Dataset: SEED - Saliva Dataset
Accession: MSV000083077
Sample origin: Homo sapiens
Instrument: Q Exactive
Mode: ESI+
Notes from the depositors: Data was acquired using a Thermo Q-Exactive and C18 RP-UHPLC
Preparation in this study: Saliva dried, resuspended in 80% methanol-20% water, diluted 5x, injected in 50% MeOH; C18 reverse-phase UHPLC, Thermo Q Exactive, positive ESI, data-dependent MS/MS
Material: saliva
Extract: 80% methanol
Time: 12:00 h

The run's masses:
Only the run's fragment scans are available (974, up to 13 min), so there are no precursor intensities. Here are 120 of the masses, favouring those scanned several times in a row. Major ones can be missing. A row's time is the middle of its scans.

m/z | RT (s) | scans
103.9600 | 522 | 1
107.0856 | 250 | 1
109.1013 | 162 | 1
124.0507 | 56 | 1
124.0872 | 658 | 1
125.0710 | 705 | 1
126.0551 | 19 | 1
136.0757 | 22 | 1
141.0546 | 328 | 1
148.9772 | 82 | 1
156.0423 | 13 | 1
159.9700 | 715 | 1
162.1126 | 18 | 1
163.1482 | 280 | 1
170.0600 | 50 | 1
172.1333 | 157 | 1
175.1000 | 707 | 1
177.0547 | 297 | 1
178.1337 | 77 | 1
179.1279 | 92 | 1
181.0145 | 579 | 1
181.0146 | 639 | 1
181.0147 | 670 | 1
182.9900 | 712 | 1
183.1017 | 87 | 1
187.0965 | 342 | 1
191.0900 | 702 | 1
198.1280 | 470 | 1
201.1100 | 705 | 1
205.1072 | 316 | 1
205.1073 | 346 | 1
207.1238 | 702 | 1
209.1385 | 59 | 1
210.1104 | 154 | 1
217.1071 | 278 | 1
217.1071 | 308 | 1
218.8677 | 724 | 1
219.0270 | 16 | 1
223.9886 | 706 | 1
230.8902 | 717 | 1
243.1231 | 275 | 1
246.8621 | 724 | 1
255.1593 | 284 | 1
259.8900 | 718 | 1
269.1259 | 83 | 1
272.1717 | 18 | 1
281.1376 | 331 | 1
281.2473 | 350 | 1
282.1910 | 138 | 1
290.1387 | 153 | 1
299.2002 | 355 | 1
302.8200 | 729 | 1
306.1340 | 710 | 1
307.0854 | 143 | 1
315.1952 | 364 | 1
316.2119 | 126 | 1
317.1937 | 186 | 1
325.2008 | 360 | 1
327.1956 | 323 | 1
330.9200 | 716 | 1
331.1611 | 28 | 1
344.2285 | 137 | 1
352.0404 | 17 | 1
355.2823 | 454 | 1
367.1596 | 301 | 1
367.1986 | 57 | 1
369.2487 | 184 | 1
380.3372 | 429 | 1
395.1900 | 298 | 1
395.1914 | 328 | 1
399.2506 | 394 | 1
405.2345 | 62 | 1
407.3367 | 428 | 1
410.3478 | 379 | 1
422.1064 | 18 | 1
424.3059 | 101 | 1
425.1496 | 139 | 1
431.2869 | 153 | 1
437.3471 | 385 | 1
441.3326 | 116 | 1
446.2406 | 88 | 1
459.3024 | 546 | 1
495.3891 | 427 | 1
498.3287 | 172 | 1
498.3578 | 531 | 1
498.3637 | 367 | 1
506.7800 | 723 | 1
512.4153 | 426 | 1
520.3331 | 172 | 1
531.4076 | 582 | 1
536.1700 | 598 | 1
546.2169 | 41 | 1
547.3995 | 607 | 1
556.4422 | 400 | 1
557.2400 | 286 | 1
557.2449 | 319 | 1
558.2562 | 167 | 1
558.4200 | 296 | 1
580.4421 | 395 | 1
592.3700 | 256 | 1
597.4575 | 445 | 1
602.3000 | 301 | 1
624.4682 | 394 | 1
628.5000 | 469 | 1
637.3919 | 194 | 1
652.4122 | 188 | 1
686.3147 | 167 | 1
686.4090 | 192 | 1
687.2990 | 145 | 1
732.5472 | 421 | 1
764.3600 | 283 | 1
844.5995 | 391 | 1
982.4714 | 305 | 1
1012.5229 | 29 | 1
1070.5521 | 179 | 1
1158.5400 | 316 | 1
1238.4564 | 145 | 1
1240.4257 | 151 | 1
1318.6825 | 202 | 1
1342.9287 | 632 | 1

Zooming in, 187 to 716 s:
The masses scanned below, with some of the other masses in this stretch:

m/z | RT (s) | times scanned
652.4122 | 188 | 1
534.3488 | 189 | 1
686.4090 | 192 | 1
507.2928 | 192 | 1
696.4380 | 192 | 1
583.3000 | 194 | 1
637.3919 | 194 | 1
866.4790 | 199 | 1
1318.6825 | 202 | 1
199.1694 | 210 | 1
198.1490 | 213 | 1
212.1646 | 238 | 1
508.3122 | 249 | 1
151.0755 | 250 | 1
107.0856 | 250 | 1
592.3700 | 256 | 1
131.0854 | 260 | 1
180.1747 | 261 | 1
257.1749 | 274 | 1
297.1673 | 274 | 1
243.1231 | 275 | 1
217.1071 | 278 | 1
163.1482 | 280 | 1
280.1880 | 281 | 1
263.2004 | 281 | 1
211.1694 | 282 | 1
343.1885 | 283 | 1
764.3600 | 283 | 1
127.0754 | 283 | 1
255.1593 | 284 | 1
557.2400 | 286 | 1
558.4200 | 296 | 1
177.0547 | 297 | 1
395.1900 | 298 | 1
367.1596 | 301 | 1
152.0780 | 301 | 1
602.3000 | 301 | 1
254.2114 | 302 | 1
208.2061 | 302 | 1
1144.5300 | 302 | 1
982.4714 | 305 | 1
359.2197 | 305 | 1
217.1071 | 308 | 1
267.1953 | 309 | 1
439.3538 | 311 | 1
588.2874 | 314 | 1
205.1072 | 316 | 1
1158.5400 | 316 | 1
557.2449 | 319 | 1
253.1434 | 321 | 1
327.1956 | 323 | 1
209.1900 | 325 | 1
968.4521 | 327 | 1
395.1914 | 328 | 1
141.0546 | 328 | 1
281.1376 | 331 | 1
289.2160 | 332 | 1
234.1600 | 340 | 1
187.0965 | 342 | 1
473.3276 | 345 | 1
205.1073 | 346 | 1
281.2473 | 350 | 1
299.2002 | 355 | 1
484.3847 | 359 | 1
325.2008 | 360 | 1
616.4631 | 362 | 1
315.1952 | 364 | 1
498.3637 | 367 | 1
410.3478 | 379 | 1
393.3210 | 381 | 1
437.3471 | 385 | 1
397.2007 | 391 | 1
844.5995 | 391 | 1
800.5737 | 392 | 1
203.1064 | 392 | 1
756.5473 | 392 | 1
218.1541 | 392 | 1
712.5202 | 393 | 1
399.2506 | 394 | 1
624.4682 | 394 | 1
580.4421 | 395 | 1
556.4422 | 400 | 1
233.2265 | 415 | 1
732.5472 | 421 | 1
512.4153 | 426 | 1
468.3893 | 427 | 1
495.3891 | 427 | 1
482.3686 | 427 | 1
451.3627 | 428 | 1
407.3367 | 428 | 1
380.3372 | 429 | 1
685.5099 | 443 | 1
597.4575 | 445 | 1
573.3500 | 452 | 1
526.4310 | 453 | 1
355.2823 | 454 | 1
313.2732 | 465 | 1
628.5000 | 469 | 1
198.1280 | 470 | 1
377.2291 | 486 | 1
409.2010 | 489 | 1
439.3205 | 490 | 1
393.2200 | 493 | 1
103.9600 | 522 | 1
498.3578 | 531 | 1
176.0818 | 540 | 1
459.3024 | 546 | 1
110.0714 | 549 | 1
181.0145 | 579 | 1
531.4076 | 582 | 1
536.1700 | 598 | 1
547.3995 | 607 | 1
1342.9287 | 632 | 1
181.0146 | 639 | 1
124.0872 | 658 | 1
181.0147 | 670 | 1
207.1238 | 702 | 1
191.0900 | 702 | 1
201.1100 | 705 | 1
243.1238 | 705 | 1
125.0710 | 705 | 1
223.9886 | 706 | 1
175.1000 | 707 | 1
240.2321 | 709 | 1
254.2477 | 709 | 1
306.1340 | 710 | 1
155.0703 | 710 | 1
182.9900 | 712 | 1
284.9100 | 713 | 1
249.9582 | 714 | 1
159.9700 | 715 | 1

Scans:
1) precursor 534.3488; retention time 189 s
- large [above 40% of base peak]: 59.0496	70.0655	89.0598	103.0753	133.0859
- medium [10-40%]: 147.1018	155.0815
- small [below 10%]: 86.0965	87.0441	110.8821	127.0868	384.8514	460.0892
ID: Fragment formulas: 103.0753 C5H11O2+, 89.0598 C4H9O2+. The ion is C23H52NO12+.

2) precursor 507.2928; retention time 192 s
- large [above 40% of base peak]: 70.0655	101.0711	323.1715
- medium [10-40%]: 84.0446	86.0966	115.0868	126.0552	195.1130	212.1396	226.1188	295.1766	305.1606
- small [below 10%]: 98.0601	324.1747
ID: Assigned product ions: 323.1715 C15H23N4O4+, 101.0711 C4H9N2O+, 70.0655 C4H8N+. C24H39N6O6+; most likely C24H38N6O6 as [M+H]+. No structure assigned. Likely class: Carboxylic acids and derivatives.

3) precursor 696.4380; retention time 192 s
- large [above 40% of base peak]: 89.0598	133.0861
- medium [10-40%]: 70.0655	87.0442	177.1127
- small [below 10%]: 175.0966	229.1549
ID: Fragment formulas: 177.1127 C8H17O4+, 133.0861 C6H13O3+, 89.0598 C4H9O2+, 87.0442 C4H7O2+. The ion is C30H66NO16+. Likely class: Organooxygen compounds.

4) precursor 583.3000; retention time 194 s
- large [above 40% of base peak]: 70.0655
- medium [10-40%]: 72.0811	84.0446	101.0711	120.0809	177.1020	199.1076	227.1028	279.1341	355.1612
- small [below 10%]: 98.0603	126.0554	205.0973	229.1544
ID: Ranked ion formulas (unconfirmed): C25H48N2O11P+, score 0.10. By mass alone: 120.0809 C8H10N+, 101.0711 C4H9N2O+, 84.0446 C4H6NO+, 72.0811 C4H10N+, 70.0655 C4H8N+. Possible markers: 70.0655 (proline immonium).

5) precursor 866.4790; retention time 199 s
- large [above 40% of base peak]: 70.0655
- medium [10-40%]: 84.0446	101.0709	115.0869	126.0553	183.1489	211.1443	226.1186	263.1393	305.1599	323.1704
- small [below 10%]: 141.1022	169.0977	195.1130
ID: Fragments: 263.1393 C14H19N2O3+, 101.0709 C4H9N2O+, 70.0655 C4H8N+. C43H64N9O10+; most likely C43H63N9O10 as [M+H]+. No structure assigned.

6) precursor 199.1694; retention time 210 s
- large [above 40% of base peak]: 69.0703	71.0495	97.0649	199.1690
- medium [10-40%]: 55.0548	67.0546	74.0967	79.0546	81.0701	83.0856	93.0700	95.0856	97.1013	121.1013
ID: The ion is C12H23O2+.

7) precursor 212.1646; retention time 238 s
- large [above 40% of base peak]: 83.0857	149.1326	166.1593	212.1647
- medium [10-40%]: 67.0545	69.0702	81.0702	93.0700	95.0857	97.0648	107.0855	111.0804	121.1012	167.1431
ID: Fragments: 166.1593 C11H20N+, 149.1326 C11H17+. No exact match. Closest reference: Dodecanedioic acid, O=C(O)CCCCCCCCCCC(=O)O ([M+H-H2O]+ 213.1485), shifted by -0.9840 (+HN -O). Ion formula C12H22NO2+. Treat the relationship as a lead only.

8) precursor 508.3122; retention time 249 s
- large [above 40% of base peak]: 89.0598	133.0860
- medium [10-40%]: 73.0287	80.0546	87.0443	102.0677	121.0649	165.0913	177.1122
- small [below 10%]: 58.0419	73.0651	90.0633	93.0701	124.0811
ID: Fragment formulas: 133.0860 C6H13O3+, 121.0649 C8H9O+, 89.0598 C4H9O2+. C24H46NO10+; most likely C24H42O10 as [M+NH4]+. No structure assigned.
Structure candidates for C24H42O10 [M+NH4]+, most likely first:
- OCCOCCOCCOCCOCCOCCOCCOCCOCCOc1ccccc1, p=47%
- other, p=53%

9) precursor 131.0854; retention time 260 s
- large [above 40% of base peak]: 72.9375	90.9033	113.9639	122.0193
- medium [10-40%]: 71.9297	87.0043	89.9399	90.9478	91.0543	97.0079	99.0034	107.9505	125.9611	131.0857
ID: Tentative composition C10H11+. Much of the strong signal is not assigned to this ion.

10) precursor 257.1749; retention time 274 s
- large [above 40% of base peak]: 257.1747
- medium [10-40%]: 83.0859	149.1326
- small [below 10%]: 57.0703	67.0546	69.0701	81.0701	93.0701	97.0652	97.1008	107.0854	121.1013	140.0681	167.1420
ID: Fragment formulas: 149.1326 C11H17+, 83.0859 C6H11+, 81.0701 C6H9+, 69.0701 C5H9+. The ion is C14H25O4+.
Structure candidates, most likely first:
- 12-(2-hydroxyethoxy)-12-oxododecanoic acid, O=C(O)CCCCCCCCCCC(=O)OCCO as [M+H-H2O]+ (in silico), p=7%
- 1,4-dioxacyclohexadecane-5,16-dione, O=C1CCCCCCCCCCC(=O)OCCO1 as [M+H]+, p=7%
- other, p=86%

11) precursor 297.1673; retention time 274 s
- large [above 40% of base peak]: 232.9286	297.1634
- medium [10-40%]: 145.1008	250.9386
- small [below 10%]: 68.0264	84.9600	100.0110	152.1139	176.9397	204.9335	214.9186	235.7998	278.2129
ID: Likely inorganic or metal-containing ion.

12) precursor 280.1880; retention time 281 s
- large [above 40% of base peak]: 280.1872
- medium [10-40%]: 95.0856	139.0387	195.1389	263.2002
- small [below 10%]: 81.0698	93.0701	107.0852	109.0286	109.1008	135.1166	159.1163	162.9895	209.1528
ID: C14H27NNaO3+; most likely C14H27NO3 as [M+Na]+. No structure assigned. Another ion of the same compound would help confirm this.

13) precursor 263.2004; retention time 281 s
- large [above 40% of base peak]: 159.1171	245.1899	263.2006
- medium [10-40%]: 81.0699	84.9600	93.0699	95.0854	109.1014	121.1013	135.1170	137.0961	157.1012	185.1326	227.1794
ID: Fragments: 245.1899 C17H25O+, 227.1794 C17H23+, 159.1171 C12H15+. The ion is C17H27O2+.

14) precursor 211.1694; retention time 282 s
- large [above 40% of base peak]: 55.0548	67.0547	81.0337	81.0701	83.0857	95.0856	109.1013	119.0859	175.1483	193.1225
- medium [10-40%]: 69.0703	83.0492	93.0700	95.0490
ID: Assigned product ions: 109.1013 C8H13+, 95.0856 C7H11+, 83.0857 C6H11+, 81.0701 C6H9+, 81.0337 C5H5O+, 67.0547 C5H7+. Probably FA 13:1;O, C13H24O3, as [M+H-H2O]+.

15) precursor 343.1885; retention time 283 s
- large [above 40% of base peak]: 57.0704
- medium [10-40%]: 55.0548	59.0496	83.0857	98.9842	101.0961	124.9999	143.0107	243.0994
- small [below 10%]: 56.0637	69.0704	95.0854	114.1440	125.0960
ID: Fragments: 98.9842 H4O4P+, 57.0704 C4H9+. C14H32O7P+; most likely C14H31O7P as [M+H]+. No structure assigned. Likely class: Organic phosphoric acids and derivatives.

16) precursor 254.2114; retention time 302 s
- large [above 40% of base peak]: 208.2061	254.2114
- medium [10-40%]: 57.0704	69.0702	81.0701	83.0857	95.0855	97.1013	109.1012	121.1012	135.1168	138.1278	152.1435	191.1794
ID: Fragment formulas: 208.2061 C14H26N+, 95.0855 C7H11+. The ion is C15H28NO2+.

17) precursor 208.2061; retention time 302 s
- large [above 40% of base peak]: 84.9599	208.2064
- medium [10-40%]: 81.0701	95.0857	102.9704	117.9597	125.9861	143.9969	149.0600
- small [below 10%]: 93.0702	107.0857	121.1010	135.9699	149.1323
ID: The ion is C14H26N+. May be an in-source fragment. Much of the strong signal is not assigned to this ion.

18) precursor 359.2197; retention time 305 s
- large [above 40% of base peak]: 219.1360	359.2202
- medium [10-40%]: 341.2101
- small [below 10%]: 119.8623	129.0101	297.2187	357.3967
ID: Peaks explained: 341.2101 C20H30NaO3+, 219.1360 C12H20NaO2+. C20H32NaO4+; most likely C20H32O4 as [M+Na]+. No structure assigned.

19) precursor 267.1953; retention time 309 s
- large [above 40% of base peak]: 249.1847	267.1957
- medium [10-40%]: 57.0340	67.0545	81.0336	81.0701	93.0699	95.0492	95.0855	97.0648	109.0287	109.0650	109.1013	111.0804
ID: Assigned product ions: 249.1847 C16H25O2+, 109.0650 C7H9O+, 93.0699 C7H9+. The ion is C16H27O3+.

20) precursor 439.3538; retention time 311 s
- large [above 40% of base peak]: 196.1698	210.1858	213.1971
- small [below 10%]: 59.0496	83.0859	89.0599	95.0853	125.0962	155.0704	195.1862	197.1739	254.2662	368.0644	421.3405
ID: Fragment formulas: 213.1971 C12H25N2O+, 210.1858 C13H24NO+, 196.1698 C12H22NO+, 195.1862 C12H23N2+, 155.0704 C8H11O3+, 95.0853 C7H11+. The ion is C25H47N2O4+.

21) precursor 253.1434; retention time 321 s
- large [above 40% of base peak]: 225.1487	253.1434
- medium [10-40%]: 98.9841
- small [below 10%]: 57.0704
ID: Fragments: 225.1487 C13H21O3+, 57.0704 C4H9+. C14H21O4+; most likely C14H20O4 as [M+H]+. No structure assigned.
Structure candidates for C14H20O4 [M+H]+, most likely first:
- CCCCCCCc1cc(OC)c(C=O)c(=O)o1 (in silico), p=8%
- 3,5-ditert-butyl-4-hydroxy-6-oxopyran-2-carbaldehyde, CC(C)(C)c1c(C=O)oc(=O)c(C(C)(C)C)c1O, p=4%
- other, p=88%

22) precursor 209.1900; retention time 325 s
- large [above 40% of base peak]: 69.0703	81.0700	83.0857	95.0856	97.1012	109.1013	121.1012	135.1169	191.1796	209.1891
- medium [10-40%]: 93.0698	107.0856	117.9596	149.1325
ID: Assigned ions: 191.1796 C14H23+, 135.1169 C10H15+, 121.1012 C9H13+, 95.0856 C7H11+, 81.0700 C6H9+, 69.0703 C5H9+. The ion is C14H25O+.

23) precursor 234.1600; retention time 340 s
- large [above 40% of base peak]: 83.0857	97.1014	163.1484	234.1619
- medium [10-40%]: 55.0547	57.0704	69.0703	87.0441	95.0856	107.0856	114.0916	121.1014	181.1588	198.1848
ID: Ranked ion formulas (unconfirmed): C13H20N3O+, score 0.46. By mass alone: 163.1484 C12H19+, 97.1014 C7H13+, 83.0857 C6H11+, 69.0703 C5H9+, 55.0547 C4H7+.

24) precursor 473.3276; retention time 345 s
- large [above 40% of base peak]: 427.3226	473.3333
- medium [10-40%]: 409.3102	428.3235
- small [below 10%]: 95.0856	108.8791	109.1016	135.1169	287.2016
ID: Ranked ion formulas (unconfirmed): C29H45O5+, score 0.57. Top candidate: [M+H]+ of C29H44O5. Under C29H45O5+: fragment formulas: 427.3226 C28H43O3+, 409.3102 C28H41O2+, 135.1169 C10H15+. Precursor loses CH2O2 to 427.3226.

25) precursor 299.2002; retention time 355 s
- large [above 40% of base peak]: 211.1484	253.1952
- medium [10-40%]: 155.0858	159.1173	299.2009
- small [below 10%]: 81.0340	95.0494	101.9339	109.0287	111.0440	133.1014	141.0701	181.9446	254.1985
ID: Assigned ions: 253.1952 C19H25+, 211.1484 C16H19+, 159.1173 C12H15+, 155.0858 C12H11+, 111.0440 C6H7O2+, 81.0340 C5H5O+. The ion is C20H27O2+.

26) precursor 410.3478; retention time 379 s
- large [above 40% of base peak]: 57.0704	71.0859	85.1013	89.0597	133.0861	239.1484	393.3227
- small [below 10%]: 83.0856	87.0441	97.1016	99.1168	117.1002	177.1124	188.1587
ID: Fragments: 85.1013 C6H13+, 57.0704 C4H9+. [M+NH4]+ of C21H44O6; a weak lead is 2-[2-[2-[2-(2-undecoxyethoxy)ethoxy]ethoxy]ethoxy]ethanol, CCCCCCCCCCCOCCOCCOCCOCCOCCO or something close to it.

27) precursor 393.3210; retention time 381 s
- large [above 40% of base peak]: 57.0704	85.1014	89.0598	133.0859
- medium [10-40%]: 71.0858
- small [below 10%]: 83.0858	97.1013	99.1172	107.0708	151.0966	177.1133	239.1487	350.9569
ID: Elutes with scan 26, and together they fit one molecule, C21H44O6, as [M+NH4]+ there and [M+H]+ here. The ion is then C21H45O6+.

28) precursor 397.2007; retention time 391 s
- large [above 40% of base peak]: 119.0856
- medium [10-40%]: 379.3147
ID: The ion is C24H29O5+. Another ion of the same compound would help confirm this.

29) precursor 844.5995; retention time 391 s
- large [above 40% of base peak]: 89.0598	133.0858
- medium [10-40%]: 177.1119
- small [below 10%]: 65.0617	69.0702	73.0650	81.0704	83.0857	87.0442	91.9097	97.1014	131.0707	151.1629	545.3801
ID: By mass alone: 133.0858 C6H13O3+, 89.0598 C4H9O2+, 87.0442 C4H7O2+, 81.0704 C6H9+, 69.0702 C5H9+. Possible markers: 133.0858 (polyethylene glycol unit), 89.0598 (polyethylene glycol unit).

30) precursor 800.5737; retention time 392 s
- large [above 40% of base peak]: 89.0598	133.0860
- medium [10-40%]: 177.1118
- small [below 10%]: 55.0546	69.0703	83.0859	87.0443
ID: By mass alone: 133.0860 C6H13O3+, 89.0598 C4H9O2+, 87.0443 C4H7O2+. Possible markers: 133.0860 (polyethylene glycol unit), 89.0598 (polyethylene glycol unit).

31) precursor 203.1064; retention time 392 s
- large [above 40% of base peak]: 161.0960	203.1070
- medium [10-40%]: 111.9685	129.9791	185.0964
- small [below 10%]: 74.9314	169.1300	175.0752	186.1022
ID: Peaks explained: 185.0964 C13H13O+, 175.0752 C11H11O2+, 161.0960 C11H13O+. The ion is C13H15O2+.

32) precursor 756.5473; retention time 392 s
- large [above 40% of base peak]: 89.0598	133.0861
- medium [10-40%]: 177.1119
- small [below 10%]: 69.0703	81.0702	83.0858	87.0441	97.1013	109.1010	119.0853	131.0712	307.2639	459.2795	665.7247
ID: The ion is C38H78NO13+.

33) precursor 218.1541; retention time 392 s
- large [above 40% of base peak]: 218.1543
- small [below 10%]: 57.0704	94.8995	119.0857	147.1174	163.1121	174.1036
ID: Peaks explained: 163.1121 C11H15O+, 119.0857 C9H11+, 57.0704 C4H9+. The ion is C14H20NO+.

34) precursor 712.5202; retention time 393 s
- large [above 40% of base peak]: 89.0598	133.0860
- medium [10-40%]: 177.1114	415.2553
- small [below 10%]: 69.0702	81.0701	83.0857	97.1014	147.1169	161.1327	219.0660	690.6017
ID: Fragment formulas: 177.1114 C8H17O4+, 133.0860 C6H13O3+, 89.0598 C4H9O2+. C36H74NO12+; most likely C36H70O12 as [M+NH4]+. No structure assigned. Likely class: Fatty Acyls.
Structure candidates for C36H70O12 [M+NH4]+, most likely first:
- CCCCCCC(O)CC=CCCCCCCCC(=O)OCCOCCOCCOCCOCCOCCOCCOCCOCCO (in silico), p=11%
- CCCCCCC(CC=CCCCCCCCC(=O)O)OCCOCCOCCOCCOCCOCCOCCOCCOCCO (in silico), p=3%
- other, p=86%

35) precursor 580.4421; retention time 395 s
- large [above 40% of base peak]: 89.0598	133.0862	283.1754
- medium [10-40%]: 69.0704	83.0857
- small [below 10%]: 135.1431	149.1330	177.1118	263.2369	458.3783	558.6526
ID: Ranked ion formulas (unconfirmed): C30H62NO9+, score 0.88. Under C30H62NO9+: assigned ions: 283.1754 C12H27O7+, 133.0862 C6H13O3+, 89.0598 C4H9O2+.

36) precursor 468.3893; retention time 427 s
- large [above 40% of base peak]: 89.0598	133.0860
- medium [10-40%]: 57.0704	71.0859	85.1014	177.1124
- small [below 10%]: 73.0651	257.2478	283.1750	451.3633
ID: [M+NH4]+ of C24H50O7; a weak lead is Hexaethylene glycol monododecyl ether, CCCCCCCCCCCCOCCOCCOCCOCCOCCOCCO or something close to it.

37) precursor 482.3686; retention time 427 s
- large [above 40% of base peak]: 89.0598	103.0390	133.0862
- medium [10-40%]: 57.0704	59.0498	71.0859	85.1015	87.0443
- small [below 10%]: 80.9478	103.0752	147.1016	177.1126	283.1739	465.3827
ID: Fragments: 133.0862 C6H13O3+, 103.0390 C4H7O3+, 89.0598 C4H9O2+, 85.1015 C6H13+, 71.0859 C5H11+, 57.0704 C4H9+. C24H52NO8+; most likely C24H48O8 as [M+NH4]+. No structure assigned.
Structure candidates for C24H48O8 [M+NH4]+, most likely first:
- 3,6,9,12,15,18-Hexaoxatriacontanoic acid, CCCCCCCCCCCCOCCOCCOCCOCCOCCOCC(=O)O, p=24%
- CCCCCCCCOCCOCCOCCOCCOCCOCC(=O)OC(C)(C)C, p=7%
- other, p=69%

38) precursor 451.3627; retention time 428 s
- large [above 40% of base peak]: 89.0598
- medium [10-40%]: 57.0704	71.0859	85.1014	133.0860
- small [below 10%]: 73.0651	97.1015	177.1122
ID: Appears at about the same time as scan 36, and together they fit one molecule, C24H50O7, as [M+NH4]+ there and [M+H]+ here. That would make the ion C24H51O7+.

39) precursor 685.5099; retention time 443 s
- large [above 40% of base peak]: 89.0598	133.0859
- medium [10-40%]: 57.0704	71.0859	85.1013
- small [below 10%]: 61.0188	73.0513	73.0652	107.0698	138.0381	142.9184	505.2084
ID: Fragments: 133.0859 C6H13O3+, 89.0598 C4H9O2+, 71.0859 C5H11+, 57.0704 C4H9+. C35H73O12+; most likely C35H72O12 as [M+H]+. No structure assigned.

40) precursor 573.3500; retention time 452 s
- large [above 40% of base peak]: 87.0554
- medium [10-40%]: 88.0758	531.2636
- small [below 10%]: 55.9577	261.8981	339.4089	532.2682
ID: By mass alone: 88.0758 C4H10NO+, 87.0554 C3H7N2O+.

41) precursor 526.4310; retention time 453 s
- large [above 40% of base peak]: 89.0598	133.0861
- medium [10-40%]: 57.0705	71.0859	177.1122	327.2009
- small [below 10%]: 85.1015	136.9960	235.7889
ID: Fragments: 327.2009 C14H31O8+, 71.0859 C5H11+, 57.0705 C4H9+. C27H60NO8+; most likely C27H56O8 as [M+NH4]+. No structure assigned.
Structure candidates for C27H56O8 [M+NH4]+, most likely first:
- CCCCCCCCCCCCCOCCOCCOCCOCCOCCOCCOCCO, p=19%
- CCCCCCCCCCCC(C)OCCOCCOCCOCCOCCOCCOCCO (in silico), p=10%
- other, p=71%

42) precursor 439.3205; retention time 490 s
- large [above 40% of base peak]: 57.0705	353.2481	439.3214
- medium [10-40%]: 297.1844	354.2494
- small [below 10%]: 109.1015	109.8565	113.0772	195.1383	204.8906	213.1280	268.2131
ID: Assigned product ions: 353.2481 C24H33O2+, 297.1844 C20H25O2+, 57.0705 C4H9+. The ion is C29H43O3+.

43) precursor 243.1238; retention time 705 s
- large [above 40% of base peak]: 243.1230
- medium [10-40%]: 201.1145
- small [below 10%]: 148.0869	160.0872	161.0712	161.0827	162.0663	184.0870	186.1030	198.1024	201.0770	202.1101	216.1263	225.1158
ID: Peaks explained: 201.1145 C11H13N4+, 160.0872 C9H10N3+. Tentative composition C13H15N4O+.

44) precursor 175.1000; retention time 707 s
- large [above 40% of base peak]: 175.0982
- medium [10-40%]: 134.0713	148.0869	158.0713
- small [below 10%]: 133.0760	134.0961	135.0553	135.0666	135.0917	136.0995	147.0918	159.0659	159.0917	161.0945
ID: Assigned product ions: 159.0659 C8H7N4+, 158.0713 C9H8N3+, 148.0869 C8H10N3+, 135.0917 C8H11N2+, 134.0713 C7H8N3+, 133.0760 C8H9N2+. The ion is C9H11N4+.

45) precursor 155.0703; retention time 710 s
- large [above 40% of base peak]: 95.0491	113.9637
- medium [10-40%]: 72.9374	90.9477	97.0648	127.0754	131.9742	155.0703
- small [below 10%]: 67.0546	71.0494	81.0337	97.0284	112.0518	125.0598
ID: Fragments: 127.0754 C7H11O2+, 125.0598 C7H9O2+, 97.0648 C6H9O+, 95.0491 C6H7O+, 71.0494 C4H7O+, 67.0546 C5H7+. The ion is C8H11O3+.

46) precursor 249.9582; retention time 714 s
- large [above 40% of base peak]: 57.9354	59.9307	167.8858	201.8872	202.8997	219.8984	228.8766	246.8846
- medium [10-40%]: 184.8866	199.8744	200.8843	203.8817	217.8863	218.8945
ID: Likely inorganic or metal-containing ion.

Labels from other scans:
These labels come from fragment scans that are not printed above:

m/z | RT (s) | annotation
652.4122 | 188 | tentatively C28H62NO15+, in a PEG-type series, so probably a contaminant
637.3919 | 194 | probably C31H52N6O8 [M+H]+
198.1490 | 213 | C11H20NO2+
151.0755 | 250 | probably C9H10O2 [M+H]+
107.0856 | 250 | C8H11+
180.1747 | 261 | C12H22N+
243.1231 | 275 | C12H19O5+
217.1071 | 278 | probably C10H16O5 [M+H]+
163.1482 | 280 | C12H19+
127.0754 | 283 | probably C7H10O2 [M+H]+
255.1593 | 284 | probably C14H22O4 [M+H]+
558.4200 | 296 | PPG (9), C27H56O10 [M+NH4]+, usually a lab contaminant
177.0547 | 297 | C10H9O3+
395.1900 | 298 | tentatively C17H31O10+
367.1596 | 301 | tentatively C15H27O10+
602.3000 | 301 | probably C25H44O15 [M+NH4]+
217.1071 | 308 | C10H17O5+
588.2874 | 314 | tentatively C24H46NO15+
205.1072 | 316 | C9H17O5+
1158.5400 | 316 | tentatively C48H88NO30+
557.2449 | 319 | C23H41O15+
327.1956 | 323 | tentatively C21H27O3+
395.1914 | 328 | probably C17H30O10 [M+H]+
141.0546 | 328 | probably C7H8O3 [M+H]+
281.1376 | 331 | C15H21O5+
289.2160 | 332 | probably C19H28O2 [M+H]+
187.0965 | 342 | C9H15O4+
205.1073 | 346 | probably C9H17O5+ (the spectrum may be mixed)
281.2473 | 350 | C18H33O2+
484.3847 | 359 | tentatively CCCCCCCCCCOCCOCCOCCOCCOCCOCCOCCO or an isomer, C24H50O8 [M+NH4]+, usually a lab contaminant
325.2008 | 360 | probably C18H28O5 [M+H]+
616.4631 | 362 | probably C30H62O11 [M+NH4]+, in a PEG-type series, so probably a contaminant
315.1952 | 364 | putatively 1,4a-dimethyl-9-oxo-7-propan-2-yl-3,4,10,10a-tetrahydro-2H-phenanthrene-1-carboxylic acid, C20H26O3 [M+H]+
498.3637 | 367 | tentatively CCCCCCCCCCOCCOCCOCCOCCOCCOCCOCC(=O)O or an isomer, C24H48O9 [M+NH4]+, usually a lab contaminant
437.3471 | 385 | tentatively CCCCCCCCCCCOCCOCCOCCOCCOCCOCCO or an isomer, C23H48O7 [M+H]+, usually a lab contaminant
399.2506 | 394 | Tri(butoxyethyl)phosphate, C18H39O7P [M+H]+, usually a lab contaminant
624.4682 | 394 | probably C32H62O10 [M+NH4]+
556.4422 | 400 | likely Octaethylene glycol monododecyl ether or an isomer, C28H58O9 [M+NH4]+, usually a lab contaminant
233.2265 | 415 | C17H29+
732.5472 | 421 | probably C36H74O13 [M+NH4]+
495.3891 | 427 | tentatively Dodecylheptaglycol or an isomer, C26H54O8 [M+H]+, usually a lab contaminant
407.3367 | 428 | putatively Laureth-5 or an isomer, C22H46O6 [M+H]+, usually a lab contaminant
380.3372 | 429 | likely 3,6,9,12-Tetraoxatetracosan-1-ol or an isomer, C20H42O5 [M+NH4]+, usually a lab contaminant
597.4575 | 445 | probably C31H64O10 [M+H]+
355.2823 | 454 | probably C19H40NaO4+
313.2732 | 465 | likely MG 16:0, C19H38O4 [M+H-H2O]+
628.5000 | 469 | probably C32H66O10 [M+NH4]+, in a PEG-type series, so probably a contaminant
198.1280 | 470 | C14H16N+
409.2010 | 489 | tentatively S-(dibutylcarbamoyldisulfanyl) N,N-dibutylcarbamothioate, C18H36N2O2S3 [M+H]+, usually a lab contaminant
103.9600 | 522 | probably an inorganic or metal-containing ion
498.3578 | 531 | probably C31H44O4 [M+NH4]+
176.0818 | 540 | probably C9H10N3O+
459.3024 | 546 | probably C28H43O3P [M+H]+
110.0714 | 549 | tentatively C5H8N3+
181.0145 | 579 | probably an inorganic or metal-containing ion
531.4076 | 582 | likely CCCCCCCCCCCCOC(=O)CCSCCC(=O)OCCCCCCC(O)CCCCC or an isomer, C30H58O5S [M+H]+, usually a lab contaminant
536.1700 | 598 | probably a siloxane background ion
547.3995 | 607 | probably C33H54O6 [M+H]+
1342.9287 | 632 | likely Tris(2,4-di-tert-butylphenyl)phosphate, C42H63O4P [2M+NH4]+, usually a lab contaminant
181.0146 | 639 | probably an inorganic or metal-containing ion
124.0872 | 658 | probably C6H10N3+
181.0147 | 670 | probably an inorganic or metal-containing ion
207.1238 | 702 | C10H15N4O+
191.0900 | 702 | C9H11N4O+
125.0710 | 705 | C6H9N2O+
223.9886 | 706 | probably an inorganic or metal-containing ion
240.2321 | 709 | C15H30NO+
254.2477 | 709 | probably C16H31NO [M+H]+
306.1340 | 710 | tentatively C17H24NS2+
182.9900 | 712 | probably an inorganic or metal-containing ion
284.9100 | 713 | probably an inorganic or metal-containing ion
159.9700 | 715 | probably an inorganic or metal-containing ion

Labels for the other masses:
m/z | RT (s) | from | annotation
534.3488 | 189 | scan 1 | C23H52NO12+
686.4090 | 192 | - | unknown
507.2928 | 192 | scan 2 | probably C24H38N6O6 [M+H]+
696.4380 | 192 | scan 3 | C30H66NO16+, in a PEG-type series, so probably a contaminant
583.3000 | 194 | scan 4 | unknown
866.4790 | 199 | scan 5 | probably C43H63N9O10 [M+H]+
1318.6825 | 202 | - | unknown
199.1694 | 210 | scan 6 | C12H23O2+
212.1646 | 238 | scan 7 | C12H22NO2+
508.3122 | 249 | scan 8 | probably C24H42O10 [M+NH4]+
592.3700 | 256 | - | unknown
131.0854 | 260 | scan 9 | tentatively C10H11+ (the spectrum may be mixed)
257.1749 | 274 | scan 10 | C14H25O4+
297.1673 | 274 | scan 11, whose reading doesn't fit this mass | unknown
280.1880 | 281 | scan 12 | probably C14H27NO3 [M+Na]+
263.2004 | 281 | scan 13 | C17H27O2+
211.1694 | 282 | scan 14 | likely FA 13:1;O, C13H24O3 [M+H-H2O]+
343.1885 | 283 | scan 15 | probably C14H31O7P [M+H]+
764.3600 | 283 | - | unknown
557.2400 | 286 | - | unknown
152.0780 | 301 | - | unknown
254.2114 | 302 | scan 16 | C15H28NO2+
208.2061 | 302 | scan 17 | probably C14H26N+ (the spectrum may be mixed)
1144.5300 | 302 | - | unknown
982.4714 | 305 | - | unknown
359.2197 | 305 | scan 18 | probably C20H32O4 [M+Na]+
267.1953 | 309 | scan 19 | C16H27O3+
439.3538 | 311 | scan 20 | C25H47N2O4+
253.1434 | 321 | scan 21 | probably C14H20O4 [M+H]+
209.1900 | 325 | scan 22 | C14H25O+
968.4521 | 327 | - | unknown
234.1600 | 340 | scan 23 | unknown
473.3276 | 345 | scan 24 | unknown
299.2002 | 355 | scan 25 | C20H27O2+
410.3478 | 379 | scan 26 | tentatively 2-[2-[2-[2-(2-undecoxyethoxy)ethoxy]ethoxy]ethoxy]ethanol or an isomer, C21H44O6 [M+NH4]+, usually a lab contaminant
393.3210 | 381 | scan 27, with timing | probably [M+H]+ of the molecule that gives 410.3478 (C21H44O6), usually a lab contaminant
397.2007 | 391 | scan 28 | probably C24H29O5+
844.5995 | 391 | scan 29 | unknown
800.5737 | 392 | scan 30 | unknown
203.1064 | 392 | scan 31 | C13H15O2+
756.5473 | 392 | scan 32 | C38H78NO13+
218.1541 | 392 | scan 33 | C14H20NO+
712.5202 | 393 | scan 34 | probably C36H70O12 [M+NH4]+
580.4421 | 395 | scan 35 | unknown
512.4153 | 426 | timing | probably [M+NH4]+ of the molecule that gives 495.3891 (tentatively Dodecylheptaglycol or an isomer), usually a lab contaminant
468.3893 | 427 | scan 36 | tentatively Hexaethylene glycol monododecyl ether or an isomer, C24H50O7 [M+NH4]+, usually a lab contaminant
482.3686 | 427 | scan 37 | probably C24H48O8 [M+NH4]+
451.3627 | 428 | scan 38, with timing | probably [M+H]+ of the molecule that gives 468.3893 (tentatively Hexaethylene glycol monododecyl ether or an isomer), usually a lab contaminant
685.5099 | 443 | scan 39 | probably C35H72O12 [M+H]+
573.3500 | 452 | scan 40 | unknown
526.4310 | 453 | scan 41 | probably C27H56O8 [M+NH4]+
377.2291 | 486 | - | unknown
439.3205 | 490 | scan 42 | C29H43O3+
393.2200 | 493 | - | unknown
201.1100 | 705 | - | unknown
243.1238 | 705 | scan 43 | tentatively C13H15N4O+
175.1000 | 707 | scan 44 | C9H11N4+
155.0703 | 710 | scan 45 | probably C8H11O3+
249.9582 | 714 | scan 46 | probably an inorganic or metal-containing ion

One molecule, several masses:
- At 379 s, 2 masses probably come from one molecule, tentatively 2-[2-[2-[2-(2-undecoxyethoxy)ethoxy]ethoxy]ethoxy]ethanol or an isomer (C21H44O6), usually a lab contaminant: 410.3478 [M+NH4]+ and 393.3210 [M+H]+.
- At 427 s, 2 masses probably come from one molecule, tentatively Hexaethylene glycol monododecyl ether or an isomer (C24H50O7), usually a lab contaminant: 468.3893 [M+NH4]+ and 451.3627 [M+H]+.
- At 427 s, 2 masses probably come from one molecule, tentatively Dodecylheptaglycol or an isomer (C26H54O8), usually a lab contaminant: 495.3891 [M+H]+ and 512.4153 [M+NH4]+.